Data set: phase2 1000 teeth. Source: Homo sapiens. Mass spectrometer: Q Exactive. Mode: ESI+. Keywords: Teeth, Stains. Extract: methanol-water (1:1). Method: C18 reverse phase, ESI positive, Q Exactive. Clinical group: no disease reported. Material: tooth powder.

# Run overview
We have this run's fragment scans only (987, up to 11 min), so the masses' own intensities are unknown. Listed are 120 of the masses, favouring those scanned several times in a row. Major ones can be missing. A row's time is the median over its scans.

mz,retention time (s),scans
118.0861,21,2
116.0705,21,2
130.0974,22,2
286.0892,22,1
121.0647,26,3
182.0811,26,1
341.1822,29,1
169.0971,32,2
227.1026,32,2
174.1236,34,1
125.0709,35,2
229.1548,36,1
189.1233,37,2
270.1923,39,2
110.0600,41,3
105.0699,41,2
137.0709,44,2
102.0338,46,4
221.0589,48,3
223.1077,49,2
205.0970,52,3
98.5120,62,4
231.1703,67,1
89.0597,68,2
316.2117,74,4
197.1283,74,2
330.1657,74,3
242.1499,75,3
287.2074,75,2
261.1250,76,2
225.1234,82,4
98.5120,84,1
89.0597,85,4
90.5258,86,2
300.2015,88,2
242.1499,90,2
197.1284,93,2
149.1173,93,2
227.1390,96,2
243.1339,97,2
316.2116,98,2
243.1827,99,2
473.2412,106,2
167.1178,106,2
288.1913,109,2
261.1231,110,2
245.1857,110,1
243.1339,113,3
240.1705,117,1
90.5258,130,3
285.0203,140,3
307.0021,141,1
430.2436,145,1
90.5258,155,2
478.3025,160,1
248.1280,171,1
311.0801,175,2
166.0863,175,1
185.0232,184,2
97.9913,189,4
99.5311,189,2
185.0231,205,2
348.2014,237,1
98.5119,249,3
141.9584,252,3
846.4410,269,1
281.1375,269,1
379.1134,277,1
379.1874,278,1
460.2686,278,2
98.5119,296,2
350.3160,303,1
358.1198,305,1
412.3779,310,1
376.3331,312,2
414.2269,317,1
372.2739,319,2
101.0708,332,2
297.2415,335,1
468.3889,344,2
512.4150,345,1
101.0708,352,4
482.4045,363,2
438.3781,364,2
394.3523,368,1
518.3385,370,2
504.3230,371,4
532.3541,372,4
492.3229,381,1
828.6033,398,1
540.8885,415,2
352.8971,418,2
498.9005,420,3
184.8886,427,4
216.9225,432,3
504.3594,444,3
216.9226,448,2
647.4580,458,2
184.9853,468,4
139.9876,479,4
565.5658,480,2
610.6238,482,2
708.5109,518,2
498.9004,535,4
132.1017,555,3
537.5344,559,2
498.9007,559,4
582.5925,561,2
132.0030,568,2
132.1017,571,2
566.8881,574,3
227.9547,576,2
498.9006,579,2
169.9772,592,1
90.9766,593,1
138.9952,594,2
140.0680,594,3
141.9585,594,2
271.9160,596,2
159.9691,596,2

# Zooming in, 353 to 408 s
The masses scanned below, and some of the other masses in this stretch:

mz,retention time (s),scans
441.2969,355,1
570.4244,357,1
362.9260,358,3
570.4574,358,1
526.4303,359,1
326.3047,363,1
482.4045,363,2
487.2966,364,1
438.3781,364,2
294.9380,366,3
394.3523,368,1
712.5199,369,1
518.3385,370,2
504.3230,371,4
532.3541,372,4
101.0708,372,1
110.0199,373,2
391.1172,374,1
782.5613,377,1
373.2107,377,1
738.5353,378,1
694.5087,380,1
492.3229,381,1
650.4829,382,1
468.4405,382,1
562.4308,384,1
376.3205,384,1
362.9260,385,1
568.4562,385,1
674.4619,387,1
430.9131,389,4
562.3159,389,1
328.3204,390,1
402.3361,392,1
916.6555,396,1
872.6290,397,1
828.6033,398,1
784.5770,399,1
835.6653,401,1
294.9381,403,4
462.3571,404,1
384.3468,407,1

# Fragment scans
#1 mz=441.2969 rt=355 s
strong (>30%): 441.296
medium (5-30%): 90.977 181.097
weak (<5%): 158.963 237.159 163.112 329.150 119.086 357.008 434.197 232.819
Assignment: Composition C26H42NaO4+; not identified further. Another ion of the same compound would help confirm this.

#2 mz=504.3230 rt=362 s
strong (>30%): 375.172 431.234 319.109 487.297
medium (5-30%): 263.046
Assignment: [M+NH4]+ of C29H43O4P; best candidate, uncertain: CC(C)(C)c1cc2c(c(C(C)(C)C)c1)OP(=O)(O)Oc1c(cc(C(C)(C)C)cc1C(C)(C)C)C2.
Fragment ions: 487.297 = C29H44O4P+ loss of NH3; 431.234 = C25H36O4P+ loss of C4H11N; 375.172 = C21H28O4P+; 319.109 = C17H20O4P+; 263.046 = C13H12O4P+
Structure candidates for C29H43O4P [M+NH4]+, most likely first: CC(C)(C)c1cc2c(c(C(C)(C)C)c1)OP(=O)(O)Oc1c(cc(C(C)(C)C)cc1C(C)(C)C)C2: 63%; other: 37%

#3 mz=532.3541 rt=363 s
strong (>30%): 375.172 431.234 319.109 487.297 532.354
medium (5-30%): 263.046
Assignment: Ranked ion formulas (unconfirmed): C31H51NO4P+ 0.42. Mass differences fit C2H7N to 487.297.

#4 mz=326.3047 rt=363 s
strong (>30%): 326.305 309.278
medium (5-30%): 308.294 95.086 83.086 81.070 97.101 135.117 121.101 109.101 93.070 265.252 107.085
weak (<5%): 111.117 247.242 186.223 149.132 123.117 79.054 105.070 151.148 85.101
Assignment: A weak lead: NAE 18:1, C20H39NO2, [M+H]+.
Fragment ions: 326.305 = C20H40NO2+ (precursor); 309.278 = C20H37O2+ loss of NH3; 308.294 = C20H38NO+ loss of H2O; 265.252 = C18H33O+ loss of C2H7NO; 247.242 = C18H31+; 186.223 = C12H28N+; 149.132 = C11H17+; 135.117 = C10H15+; 123.117 = C9H15+; 121.101 = C9H13+; 111.117 = C8H15+; 109.101 = C8H13+; 107.085 = C8H11+; 105.070 = C8H9+; 97.101 = C7H13+; 95.086 = C7H11+; 93.070 = C7H9+; 83.086 = C6H11+; 81.070 = C6H9+; 79.054 = C6H7+

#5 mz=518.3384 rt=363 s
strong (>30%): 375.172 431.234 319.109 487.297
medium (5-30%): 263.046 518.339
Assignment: Ranked ion formulas (unconfirmed): C30H49NO4P+ 0.42. Mass differences fit CH5N to 487.297.

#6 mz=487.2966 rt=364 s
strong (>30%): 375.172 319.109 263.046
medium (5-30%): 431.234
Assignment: [M+H]+ of C29H43O4P; best candidate, uncertain: CC(C)(C)c1cc2c(c(C(C)(C)C)c1)OP(=O)(O)Oc1c(cc(C(C)(C)C)cc1C(C)(C)C)C2. Class: Organic phosphoric acids and derivatives.
Fragment ions: 431.234 = C25H36O4P+ loss of C4H8; 375.172 = C21H28O4P+; 319.109 = C17H20O4P+; 263.046 = C13H12O4P+
Structure candidates for C29H43O4P [M+H]+, most likely first: CC(C)(C)c1cc2c(c(C(C)(C)C)c1)OP(=O)(O)Oc1c(cc(C(C)(C)C)cc1C(C)(C)C)C2: 54%; CC(C)(C)c1ccc2c(C(C)(C)C)c1Cc1c(C(C)(C)C)ccc(c1C(C)(C)C)OP(=O)(O)O2: 4%; COP1(=O)Oc2c(cc(C(C)(C)C)cc2C(C)(C)C)-c2cc(C(C)(C)C)cc(C(C)(C)C)c2O1: 4%; CC(C)(C)c1cc2c(c(C(C)(C)C)c1)Cc1c(cc(C(C)(C)C)cc1C(C)(C)C)OP(=O)(O)O2: 4%; other: 34%

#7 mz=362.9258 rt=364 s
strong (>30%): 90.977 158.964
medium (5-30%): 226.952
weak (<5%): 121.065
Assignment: Likely salt cluster ion.

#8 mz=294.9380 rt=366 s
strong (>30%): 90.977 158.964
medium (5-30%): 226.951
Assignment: Likely salt cluster ion.

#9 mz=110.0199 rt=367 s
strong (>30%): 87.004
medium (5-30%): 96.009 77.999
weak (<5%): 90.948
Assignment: Likely inorganic or metal-containing ion.

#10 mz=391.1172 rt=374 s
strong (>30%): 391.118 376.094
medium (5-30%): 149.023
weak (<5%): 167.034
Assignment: Ion formula probably C23H19O6+.
Fragment ions: 391.118 = C23H19O6+ (precursor); 376.094 = C22H16O6+•; 167.034 = C8H7O4+; 149.023 = C8H5O3+

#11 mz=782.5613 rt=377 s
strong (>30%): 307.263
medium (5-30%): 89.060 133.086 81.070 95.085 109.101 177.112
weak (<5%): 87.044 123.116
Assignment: C40H80NO13+; most likely C40H76O13 as [M+NH4]+. No structure assigned.
Fragment ions: 307.263 = C20H35O2+; 177.112 = C8H17O4+; 133.086 = C6H13O3+; 109.101 = C8H13+; 95.085 = C7H11+; 89.060 = C4H9O2+; 81.070 = C6H9+
Structure candidates for C40H76O13 [M+NH4]+, most likely first: CCCCCC=CCC=CCCCCCCCC(=O)OCCOCCOCCOCCOCCOCCOCCOCCOCCOCCOCCO (in silico): 20%; other: 80%

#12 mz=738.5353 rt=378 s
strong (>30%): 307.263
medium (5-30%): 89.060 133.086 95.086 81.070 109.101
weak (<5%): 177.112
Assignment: [M+NH4]+ of C38H72O12; a weak lead is CCCCCC=CCC=CCCCCCCCC(=O)OCCOCCOCCOCCOCCOCCOCCOCCOCCOCCO or something close to it.
Fragment ions: 307.263 = C20H35O2+; 177.112 = C8H17O4+; 133.086 = C6H13O3+; 109.101 = C8H13+; 95.086 = C7H11+; 89.060 = C4H9O2+; 81.070 = C6H9+

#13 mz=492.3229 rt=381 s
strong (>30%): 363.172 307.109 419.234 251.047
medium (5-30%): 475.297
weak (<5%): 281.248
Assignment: [M+NH4]+ of C28H43O4P; best candidate, uncertain: bis(2,4-ditert-butylphenyl) hydrogen phosphate, CC(C)(C)c1ccc(OP(=O)(O)Oc2ccc(C(C)(C)C)cc2C(C)(C)C)c(C(C)(C)C)c1. Class: Organic phosphoric acids and derivatives.
Fragment ions: 475.297 = C28H44O4P+ loss of NH3; 419.234 = C24H36O4P+ loss of C4H11N; 363.172 = C20H28O4P+; 307.109 = C16H20O4P+; 251.047 = C12H12O4P+
Structure candidates for C28H43O4P [M+NH4]+, most likely first: bis(2,4-ditert-butylphenyl) hydrogen phosphate, CC(C)(C)c1ccc(OP(=O)(O)Oc2ccc(C(C)(C)C)cc2C(C)(C)C)c(C(C)(C)C)c1: 64%; bis(2,6-ditert-butylphenyl) hydrogen phosphate, CC(C)(C)c1cccc(C(C)(C)C)c1OP(=O)(O)Oc1c(C(C)(C)C)cccc1C(C)(C)C: 4%; bis(3,5-ditert-butylphenyl) hydrogen phosphate, CC(C)(C)c1cc(OP(=O)(O)Oc2cc(C(C)(C)C)cc(C(C)(C)C)c2)cc(C(C)(C)C)c1: 3%; other: 29%

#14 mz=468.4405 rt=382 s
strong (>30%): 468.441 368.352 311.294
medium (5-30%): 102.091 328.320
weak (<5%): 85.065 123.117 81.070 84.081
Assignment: Likely CCCCCCCCCCCCCCCCCC(=O)OCCN1C(C)(C)CC(O)CC1(C)C or a close isomer (C29H57NO3, [M+H]+). Class: Fatty Acyls.
Fragment ions: 468.441 = C29H58NO3+ (precursor); 368.352 = C23H46NO2+; 328.320 = C20H42NO2+; 311.294 = C20H39O2+; 123.117 = C9H15+; 102.091 = C5H12NO+; 85.065 = C5H9O+; 81.070 = C6H9+

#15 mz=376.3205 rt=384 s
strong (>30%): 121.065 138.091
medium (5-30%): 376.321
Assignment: Likely N-[2-(4-hydroxyphenyl)ethyl]hexadecanamide, CCCCCCCCCCCCCCCC(=O)NCCc1ccc(O)cc1 or a close isomer (C24H41NO2, [M+H]+).
Fragment ions: 376.321 = C24H42NO2+ (precursor); 138.091 = C8H12NO+; 121.065 = C8H9O+
Structure candidates for C24H41NO2 [M+H]+, most likely first: N-[2-(4-hydroxyphenyl)ethyl]hexadecanamide, CCCCCCCCCCCCCCCC(=O)NCCc1ccc(O)cc1: 49%; other: 51%

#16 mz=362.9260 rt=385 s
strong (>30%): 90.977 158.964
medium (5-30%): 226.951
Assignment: Likely salt cluster ion.

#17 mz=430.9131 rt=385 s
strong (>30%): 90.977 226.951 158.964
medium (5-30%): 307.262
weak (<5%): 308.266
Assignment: Likely salt cluster ion.

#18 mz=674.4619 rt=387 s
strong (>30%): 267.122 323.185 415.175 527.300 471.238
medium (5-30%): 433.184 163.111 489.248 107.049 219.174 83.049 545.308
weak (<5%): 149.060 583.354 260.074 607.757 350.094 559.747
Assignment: Likely CC(C)(C)c1cc(CCC(=O)OCC(CO)(CO)COC(=O)CCc2cc(C(C)(C)C)c(O)c(C(C)(C)C)c2)cc(C(C)(C)C)c1O (C39H60O8, [M+NH4]+).
Fragment ions: 489.248 = C27H37O8+; 323.185 = C18H27O5+; 267.122 = C14H19O5+; 219.174 = C15H23O+ (piece *Cc1cc(C(C)(C)C)c(O)c(C(C)(C)C)c1); 163.111 = C11H15O+; 149.060 = C9H9O2+; 107.049 = C7H7O+ hydroxybenzyl; 83.049 = C5H7O+
Structure candidates for C39H60O8 [M+NH4]+, most likely first: CC(C)(C)c1cc(CCC(=O)OCC(CO)(CO)COC(=O)CCc2cc(C(C)(C)C)c(O)c(C(C)(C)C)c2)cc(C(C)(C)C)c1O: 77%; other: 23%

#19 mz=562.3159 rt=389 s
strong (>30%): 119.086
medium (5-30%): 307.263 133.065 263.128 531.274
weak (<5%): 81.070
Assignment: Ranked ion formulas (unconfirmed): C34H44NO6+ 0.83. Assuming C34H44NO6+: fragment formulas: 531.274 C33H39O6+, 307.263 C20H35O2+, 263.128 C15H19O4+, 133.065 C9H9O+, 119.086 C9H11+.

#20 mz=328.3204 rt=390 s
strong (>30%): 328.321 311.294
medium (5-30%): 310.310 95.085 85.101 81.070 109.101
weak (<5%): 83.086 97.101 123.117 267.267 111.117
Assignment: Likely NAE 18:0, CCCCCCCCCCCCCCCCCC(=O)NCCO or a close isomer (C20H41NO2, [M+H]+). Class: Organonitrogen compounds.
Fragment ions: 328.321 = C20H42NO2+ (precursor); 311.294 = C20H39O2+ loss of NH3; 310.310 = C20H40NO+ loss of H2O; 267.267 = C18H35O+ loss of C2H7NO; 123.117 = C9H15+; 111.117 = C8H15+; 109.101 = C8H13+; 97.101 = C7H13+; 95.085 = C7H11+; 85.101 = C6H13+; 83.086 = C6H11+; 81.070 = C6H9+

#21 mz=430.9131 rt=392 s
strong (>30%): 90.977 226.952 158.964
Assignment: Likely salt cluster ion.

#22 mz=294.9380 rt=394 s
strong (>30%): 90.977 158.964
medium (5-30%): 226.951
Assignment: Likely salt cluster ion.

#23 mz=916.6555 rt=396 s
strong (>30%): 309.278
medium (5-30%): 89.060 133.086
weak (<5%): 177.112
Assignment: Likely CCCCCCCCC=CCCCCCCCC(=O)OCCOCCOCCOCCOCCOCCOCCOCCOCCOCCOCCOCCOCCOCCO or a close isomer (C46H90O16, [M+NH4]+).
Fragment ions: 309.278 = C20H37O2+; 177.112 = C8H17O4+; 133.086 = C6H13O3+; 89.060 = C4H9O2+

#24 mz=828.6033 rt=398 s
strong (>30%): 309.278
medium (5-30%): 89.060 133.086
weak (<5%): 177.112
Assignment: [M+NH4]+ of C42H82O14; a weak lead is CCCCCCCCC=CCCCCCCCC(=O)OCCOCCOCCOCCOCCOCCOCCOCCOCCOCCOCCOCCO or something close to it.
Fragment ions: 309.278 = C20H37O2+; 177.112 = C8H17O4+; 133.086 = C6H13O3+; 89.060 = C4H9O2+

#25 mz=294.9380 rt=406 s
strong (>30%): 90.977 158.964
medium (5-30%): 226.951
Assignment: Likely salt cluster ion.

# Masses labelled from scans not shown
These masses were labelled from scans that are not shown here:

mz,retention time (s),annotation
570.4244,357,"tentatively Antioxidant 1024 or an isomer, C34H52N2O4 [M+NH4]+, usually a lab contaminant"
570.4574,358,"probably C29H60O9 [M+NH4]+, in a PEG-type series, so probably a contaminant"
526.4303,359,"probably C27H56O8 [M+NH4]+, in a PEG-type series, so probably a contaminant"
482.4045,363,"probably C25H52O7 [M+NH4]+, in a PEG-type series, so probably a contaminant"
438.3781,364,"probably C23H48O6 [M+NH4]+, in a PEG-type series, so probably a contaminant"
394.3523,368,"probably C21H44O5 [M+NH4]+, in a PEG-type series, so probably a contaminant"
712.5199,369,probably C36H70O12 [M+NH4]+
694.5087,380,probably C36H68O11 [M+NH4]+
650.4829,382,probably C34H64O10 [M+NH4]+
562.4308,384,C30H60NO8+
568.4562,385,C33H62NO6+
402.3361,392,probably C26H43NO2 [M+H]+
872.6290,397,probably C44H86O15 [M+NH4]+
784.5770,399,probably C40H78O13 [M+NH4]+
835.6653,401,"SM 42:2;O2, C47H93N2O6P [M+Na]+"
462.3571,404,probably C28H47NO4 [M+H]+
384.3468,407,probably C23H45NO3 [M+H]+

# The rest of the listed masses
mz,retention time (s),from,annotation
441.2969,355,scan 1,probably C26H42NaO4+
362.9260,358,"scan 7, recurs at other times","probably a salt cluster ion (perhaps background, or a peak's tail)"
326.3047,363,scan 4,"tentatively NAE 18:1, C20H39NO2 [M+H]+"
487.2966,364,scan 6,"tentatively CC(C)(C)c1cc2c(c(C(C)(C)C)c1)OP(=O)(O)Oc1c(cc(C(C)(C)C)cc1C(C)(C)C)C2, C29H43O4P [M+H]+, usually a lab contaminant"
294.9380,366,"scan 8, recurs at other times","probably a salt cluster ion (perhaps background, or a peak's tail)"
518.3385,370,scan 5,unlabelled
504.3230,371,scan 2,"tentatively CC(C)(C)c1cc2c(c(C(C)(C)C)c1)OP(=O)(O)Oc1c(cc(C(C)(C)C)cc1C(C)(C)C)C2, C29H43O4P [M+NH4]+, usually a lab contaminant"
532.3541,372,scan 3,unlabelled
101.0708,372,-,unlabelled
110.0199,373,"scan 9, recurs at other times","probably an inorganic or metal-containing ion (perhaps background, or a peak's tail)"
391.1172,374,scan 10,tentatively C23H19O6+
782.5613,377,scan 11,probably C40H76O13 [M+NH4]+
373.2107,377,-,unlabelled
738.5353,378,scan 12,"tentatively CCCCCC=CCC=CCCCCCCCC(=O)OCCOCCOCCOCCOCCOCCOCCOCCOCCOCCO or an isomer, C38H72O12 [M+NH4]+, usually a lab contaminant"
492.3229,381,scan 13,"tentatively bis(2,4-ditert-butylphenyl) hydrogen phosphate, C28H43O4P [M+NH4]+, usually a lab contaminant"
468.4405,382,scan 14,"likely CCCCCCCCCCCCCCCCCC(=O)OCCN1C(C)(C)CC(O)CC1(C)C or an isomer, C29H57NO3 [M+H]+, usually a lab contaminant"
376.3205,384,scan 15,"likely N-[2-(4-hydroxyphenyl)ethyl]hexadecanamide or an isomer, C24H41NO2 [M+H]+"
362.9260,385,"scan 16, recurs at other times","probably a salt cluster ion (perhaps background, or a peak's tail)"
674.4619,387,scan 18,"likely CC(C)(C)c1cc(CCC(=O)OCC(CO)(CO)COC(=O)CCc2cc(C(C)(C)C)c(O)c(C(C)(C)C)c2)cc(C(C)(C)C)c1O, C39H60O8 [M+NH4]+, usually a lab contaminant"
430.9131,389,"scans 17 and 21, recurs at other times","probably a salt cluster ion (perhaps background, or a peak's tail)"
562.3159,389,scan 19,unlabelled
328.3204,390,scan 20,"likely NAE 18:0 or an isomer, C20H41NO2 [M+H]+"
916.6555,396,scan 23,"likely CCCCCCCCC=CCCCCCCCC(=O)OCCOCCOCCOCCOCCOCCOCCOCCOCCOCCOCCOCCOCCOCCO or an isomer, C46H90O16 [M+NH4]+, usually a lab contaminant"
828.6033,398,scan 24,"tentatively CCCCCCCCC=CCCCCCCCC(=O)OCCOCCOCCOCCOCCOCCOCCOCCOCCOCCOCCOCCO or an isomer, C42H82O14 [M+NH4]+, usually a lab contaminant"
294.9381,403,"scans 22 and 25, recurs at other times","probably a salt cluster ion (perhaps background, or a peak's tail)"